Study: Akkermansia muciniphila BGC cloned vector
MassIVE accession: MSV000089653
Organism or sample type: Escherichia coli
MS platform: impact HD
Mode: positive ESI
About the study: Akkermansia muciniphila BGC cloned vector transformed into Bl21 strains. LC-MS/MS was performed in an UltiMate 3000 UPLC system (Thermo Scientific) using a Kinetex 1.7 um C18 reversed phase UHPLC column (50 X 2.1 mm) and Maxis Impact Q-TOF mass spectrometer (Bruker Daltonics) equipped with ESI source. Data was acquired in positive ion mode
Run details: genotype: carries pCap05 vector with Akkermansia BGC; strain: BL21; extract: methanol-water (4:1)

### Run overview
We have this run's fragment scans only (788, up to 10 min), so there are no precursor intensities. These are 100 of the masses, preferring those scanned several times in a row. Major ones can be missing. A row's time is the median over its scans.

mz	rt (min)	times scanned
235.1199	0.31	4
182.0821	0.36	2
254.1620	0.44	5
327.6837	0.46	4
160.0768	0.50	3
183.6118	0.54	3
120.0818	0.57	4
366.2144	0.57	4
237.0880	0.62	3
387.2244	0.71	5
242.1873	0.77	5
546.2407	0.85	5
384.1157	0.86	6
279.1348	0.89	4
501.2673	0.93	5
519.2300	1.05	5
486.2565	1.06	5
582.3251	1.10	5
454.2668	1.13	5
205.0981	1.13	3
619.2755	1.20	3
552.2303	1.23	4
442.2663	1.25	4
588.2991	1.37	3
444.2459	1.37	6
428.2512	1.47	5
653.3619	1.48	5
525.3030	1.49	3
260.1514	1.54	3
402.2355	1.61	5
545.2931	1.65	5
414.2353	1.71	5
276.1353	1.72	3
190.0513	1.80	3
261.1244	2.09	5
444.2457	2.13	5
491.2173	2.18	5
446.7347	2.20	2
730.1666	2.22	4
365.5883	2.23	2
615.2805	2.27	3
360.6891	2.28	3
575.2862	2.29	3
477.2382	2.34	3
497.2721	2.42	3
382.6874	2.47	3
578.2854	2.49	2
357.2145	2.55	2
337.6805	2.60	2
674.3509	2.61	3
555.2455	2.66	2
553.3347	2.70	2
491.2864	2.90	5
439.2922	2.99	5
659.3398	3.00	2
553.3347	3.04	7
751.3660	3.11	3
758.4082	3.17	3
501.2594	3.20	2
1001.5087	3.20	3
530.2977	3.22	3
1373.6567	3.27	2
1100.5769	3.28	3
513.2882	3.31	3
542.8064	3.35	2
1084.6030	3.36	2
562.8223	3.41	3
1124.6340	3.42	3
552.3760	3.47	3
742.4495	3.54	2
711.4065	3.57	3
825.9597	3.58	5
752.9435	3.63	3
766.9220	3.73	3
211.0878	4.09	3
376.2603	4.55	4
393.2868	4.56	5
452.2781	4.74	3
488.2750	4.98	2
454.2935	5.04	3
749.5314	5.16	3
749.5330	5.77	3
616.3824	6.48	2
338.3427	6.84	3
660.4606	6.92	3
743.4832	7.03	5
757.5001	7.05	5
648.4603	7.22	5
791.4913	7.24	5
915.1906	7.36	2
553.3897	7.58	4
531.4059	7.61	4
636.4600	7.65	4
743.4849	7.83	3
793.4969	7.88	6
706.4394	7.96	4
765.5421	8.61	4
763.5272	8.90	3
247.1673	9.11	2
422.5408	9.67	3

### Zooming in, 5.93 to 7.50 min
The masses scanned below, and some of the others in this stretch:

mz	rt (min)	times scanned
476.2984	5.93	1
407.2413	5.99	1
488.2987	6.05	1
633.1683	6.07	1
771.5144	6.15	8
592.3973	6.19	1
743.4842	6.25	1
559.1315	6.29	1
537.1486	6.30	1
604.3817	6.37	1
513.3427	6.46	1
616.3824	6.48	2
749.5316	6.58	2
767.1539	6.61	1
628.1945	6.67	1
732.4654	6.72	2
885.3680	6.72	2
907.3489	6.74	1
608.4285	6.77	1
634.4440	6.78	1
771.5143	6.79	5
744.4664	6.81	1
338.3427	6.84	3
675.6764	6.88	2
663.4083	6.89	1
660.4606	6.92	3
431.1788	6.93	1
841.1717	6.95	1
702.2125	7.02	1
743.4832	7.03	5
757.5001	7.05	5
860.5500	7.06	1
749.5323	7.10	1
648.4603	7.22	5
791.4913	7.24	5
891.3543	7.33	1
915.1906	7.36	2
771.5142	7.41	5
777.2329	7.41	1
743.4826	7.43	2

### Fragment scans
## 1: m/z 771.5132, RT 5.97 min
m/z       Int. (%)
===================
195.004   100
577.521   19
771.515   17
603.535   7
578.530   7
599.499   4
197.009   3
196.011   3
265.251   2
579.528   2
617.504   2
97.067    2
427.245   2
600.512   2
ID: Ion C40H77NaO10P+, likely [M+Na]+ of C40H77O10P; structure open. Class: Glycerophospholipids.
Assigned peaks: 195.004 C3H9NaO6P+; 771.515 C40H77NaO10P+ (precursor)

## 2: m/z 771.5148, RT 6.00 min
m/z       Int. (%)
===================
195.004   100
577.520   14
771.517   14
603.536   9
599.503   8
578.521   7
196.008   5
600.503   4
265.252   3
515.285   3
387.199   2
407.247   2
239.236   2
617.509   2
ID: Ion C40H77NaO10P+, likely [M+Na]+ of C40H77O10P; structure open. Class: Glycerophospholipids.
Assigned peaks: 195.004 C3H9NaO6P+; 771.517 C40H77NaO10P+ (precursor)

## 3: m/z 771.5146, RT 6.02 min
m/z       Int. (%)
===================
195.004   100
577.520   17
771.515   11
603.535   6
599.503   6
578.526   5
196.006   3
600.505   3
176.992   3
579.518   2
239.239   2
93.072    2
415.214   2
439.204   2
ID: Ion C40H77NaO10P+, likely [M+Na]+ of C40H77O10P; structure open. Class: Glycerophospholipids.
Assigned peaks: 195.004 C3H9NaO6P+; 771.515 C40H77NaO10P+ (precursor)

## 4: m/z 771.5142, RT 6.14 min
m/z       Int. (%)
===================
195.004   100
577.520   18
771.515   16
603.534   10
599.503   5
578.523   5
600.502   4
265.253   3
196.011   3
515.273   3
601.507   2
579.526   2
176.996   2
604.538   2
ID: Ion C40H77NaO10P+, likely [M+Na]+ of C40H77O10P; structure open. Class: Glycerophospholipids.
Assigned peaks: 195.004 C3H9NaO6P+; 771.515 C40H77NaO10P+ (precursor)

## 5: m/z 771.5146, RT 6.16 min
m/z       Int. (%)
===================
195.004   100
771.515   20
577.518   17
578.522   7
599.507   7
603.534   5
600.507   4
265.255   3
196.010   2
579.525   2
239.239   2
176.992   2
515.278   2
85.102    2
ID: Ion C40H77NaO10P+, likely [M+Na]+ of C40H77O10P; structure open. Class: Glycerophospholipids.
Assigned peaks: 195.004 C3H9NaO6P+; 771.515 C40H77NaO10P+ (precursor)

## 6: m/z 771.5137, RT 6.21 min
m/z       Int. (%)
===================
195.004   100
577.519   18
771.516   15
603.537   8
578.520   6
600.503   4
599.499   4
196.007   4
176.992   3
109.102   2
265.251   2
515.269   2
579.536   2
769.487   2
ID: Ion C40H77NaO10P+, likely [M+Na]+ of C40H77O10P; structure open. Class: Glycerophospholipids.
Assigned peaks: 195.004 C3H9NaO6P+; 771.516 C40H77NaO10P+ (precursor)

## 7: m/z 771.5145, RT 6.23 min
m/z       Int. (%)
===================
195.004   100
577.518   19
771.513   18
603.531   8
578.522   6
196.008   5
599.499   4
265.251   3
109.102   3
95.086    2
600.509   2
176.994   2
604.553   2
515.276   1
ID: Ion C40H77NaO10P+, likely [M+Na]+ of C40H77O10P; structure open. Class: Glycerophospholipids.
Assigned peaks: 195.004 C3H9NaO6P+; 771.513 C40H77NaO10P+ (precursor)

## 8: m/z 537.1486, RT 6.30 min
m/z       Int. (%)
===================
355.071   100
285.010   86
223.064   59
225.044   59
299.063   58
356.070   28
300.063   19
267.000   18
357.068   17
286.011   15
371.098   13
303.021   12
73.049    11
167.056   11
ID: Likely siloxane background ion.

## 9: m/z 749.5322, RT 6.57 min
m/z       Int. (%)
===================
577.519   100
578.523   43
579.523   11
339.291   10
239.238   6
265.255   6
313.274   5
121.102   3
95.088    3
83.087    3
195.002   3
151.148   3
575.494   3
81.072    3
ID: Tentative composition C40H78O10P+.
Assigned peaks: 239.238 C16H31O+; 265.255 C18H33O+; 313.274 C19H37O3+; 339.291 C21H39O3+

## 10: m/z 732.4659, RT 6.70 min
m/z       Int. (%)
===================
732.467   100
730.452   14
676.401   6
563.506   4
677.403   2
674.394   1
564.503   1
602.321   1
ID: Formula candidates: C39H68NNaO8P+, score 0.09.

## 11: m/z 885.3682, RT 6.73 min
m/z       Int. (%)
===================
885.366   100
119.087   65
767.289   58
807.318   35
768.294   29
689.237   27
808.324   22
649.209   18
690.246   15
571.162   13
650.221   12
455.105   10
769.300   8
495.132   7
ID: Tentatively CC(C)(c1ccccc1)c1ccc(OP2(=O)OCC3(CO2)COP(=O)(Oc2ccc(C(C)(C)c4ccccc4)cc2C(C)(C)c2ccccc2)OC3)c(C(C)(C)c2ccccc2)c1 (C53H58O8P2, [M+H]+).
Assigned peaks: 119.087 C9H11+; 495.132 C30H25O3P2+; 885.366 C53H59O8P2+ (precursor)
Ranked candidates for C53H58O8P2 [M+H]+: CC(C)(c1ccccc1)c1ccc(OP2(=O)OCC3(CO2)COP(=O)(Oc2ccc(C(C)(C)c4ccccc4)cc2C(C)(C)c2ccccc2)OC3)c(C(C)(C)c2ccccc2)c1, p=0.53; other, p=0.47

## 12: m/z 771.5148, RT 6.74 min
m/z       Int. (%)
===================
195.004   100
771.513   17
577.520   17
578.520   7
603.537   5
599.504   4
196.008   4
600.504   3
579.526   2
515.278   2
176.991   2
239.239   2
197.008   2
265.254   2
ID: Ion C40H77NaO10P+, likely [M+Na]+ of C40H77O10P; structure open. Class: Glycerophospholipids.
Assigned peaks: 195.004 C3H9NaO6P+; 771.513 C40H77NaO10P+ (precursor)

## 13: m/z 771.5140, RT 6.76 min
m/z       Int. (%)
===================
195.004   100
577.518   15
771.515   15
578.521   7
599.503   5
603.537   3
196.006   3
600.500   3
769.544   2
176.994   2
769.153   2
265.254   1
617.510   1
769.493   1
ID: Ion C40H77NaO10P+, likely [M+Na]+ of C40H77O10P; structure open. Class: Glycerophospholipids.
Assigned peaks: 195.004 C3H9NaO6P+; 771.515 C40H77NaO10P+ (precursor)

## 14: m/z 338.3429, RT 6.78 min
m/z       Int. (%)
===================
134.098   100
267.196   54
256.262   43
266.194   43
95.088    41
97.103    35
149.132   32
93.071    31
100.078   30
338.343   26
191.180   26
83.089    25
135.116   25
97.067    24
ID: Composition C22H44NO+; not identified further. A better scan would help confirm this.

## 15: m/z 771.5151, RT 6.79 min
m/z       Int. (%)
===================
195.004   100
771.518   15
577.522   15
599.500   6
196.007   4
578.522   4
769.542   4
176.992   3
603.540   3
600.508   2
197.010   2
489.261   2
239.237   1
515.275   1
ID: Ion C40H77NaO10P+, likely [M+Na]+ of C40H77O10P; structure open.
Assigned peaks: 195.004 C3H9NaO6P+; 771.518 C40H77NaO10P+ (precursor)

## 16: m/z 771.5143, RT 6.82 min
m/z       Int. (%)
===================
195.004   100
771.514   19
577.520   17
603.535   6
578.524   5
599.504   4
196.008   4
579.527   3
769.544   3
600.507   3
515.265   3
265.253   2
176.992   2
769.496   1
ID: Ion C40H77NaO10P+, likely [M+Na]+ of C40H77O10P; structure open. Class: Glycerophospholipids.
Assigned peaks: 195.004 C3H9NaO6P+; 771.514 C40H77NaO10P+ (precursor)

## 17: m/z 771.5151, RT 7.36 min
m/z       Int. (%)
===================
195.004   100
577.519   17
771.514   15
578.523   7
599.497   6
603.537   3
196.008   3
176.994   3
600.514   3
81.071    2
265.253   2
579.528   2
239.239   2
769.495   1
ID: Ion C40H77NaO10P+, likely [M+Na]+ of C40H77O10P; structure open. Class: Glycerophospholipids.
Assigned peaks: 195.004 C3H9NaO6P+; 771.514 C40H77NaO10P+ (precursor)

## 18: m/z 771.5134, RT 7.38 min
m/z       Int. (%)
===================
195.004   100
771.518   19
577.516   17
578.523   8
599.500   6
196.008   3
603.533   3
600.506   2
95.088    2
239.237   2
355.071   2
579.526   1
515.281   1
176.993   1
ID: Ion C40H77NaO10P+, likely [M+Na]+ of C40H77O10P; structure open. Class: Glycerophospholipids.
Assigned peaks: 195.004 C3H9NaO6P+; 771.518 C40H77NaO10P+ (precursor)

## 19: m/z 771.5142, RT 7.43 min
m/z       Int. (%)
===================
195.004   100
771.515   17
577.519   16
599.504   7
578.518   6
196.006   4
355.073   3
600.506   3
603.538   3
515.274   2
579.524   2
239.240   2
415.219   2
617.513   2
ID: Ion C40H77NaO10P+, likely [M+Na]+ of C40H77O10P; structure open. Class: Glycerophospholipids.
Assigned peaks: 195.004 C3H9NaO6P+; 771.515 C40H77NaO10P+ (precursor)

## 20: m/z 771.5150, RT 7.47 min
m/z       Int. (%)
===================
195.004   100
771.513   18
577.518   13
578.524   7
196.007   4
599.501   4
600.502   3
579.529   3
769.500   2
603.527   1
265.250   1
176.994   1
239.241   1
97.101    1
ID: Ion C40H77NaO10P+, likely [M+Na]+ of C40H77O10P; structure open.
Assigned peaks: 195.004 C3H9NaO6P+; 771.513 C40H77NaO10P+ (precursor)

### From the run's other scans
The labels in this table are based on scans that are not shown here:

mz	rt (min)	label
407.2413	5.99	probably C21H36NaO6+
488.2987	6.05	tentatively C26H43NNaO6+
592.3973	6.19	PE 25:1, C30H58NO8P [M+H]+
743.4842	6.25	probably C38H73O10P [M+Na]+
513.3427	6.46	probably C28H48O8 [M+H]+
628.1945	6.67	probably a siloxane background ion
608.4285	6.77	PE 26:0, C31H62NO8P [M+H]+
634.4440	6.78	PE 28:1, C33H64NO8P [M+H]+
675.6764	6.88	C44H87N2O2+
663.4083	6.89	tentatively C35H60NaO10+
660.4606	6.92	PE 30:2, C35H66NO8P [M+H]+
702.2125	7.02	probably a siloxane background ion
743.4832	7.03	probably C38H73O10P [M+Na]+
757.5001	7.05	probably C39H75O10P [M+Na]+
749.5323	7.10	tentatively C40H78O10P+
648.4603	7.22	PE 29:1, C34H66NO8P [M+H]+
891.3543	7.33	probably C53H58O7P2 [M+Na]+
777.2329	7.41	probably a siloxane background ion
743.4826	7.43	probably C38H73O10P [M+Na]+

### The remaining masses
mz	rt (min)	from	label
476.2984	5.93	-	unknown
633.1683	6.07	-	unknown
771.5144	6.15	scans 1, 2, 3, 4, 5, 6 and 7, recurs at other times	probably C40H77O10P [M+Na]+ (perhaps background, or a peak's tail)
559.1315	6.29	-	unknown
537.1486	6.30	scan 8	probably a siloxane background ion
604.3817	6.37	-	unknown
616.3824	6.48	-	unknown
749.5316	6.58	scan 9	tentatively C40H78O10P+
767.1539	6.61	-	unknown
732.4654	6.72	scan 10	unknown
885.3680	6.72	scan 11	tentatively CC(C)(c1ccccc1)c1ccc(OP2(=O)OCC3(CO2)COP(=O)(Oc2ccc(C(C)(C)c4ccccc4)cc2C(C)(C)c2ccccc2)OC3)c(C(C)(C)c2ccccc2)c1, C53H58O8P2 [M+H]+, usually a lab contaminant
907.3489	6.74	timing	probably [M+Na]+ of the molecule that gives 885.3680 (C53H58O8P2), usually a lab contaminant
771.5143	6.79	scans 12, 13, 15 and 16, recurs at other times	probably C40H77O10P [M+Na]+ (perhaps background, or a peak's tail)
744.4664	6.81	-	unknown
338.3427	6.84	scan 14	probably C22H44NO+
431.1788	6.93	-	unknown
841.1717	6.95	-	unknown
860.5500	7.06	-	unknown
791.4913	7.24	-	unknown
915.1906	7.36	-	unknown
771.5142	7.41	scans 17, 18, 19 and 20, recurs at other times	probably C40H77O10P [M+Na]+ (perhaps background, or a peak's tail)

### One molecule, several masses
- At 6.72 min, 2 masses probably come from one molecule, tentatively CC(C)(c1ccccc1)c1ccc(OP2(=O)OCC3(CO2)COP(=O)(Oc2ccc(C(C)(C)c4ccccc4)cc2C(C)(C)c2ccccc2)OC3)c(C(C)(C)c2ccccc2)c1 (C53H58O8P2), usually a lab contaminant: 885.3680 [M+H]+ and 907.3489 [M+Na]+.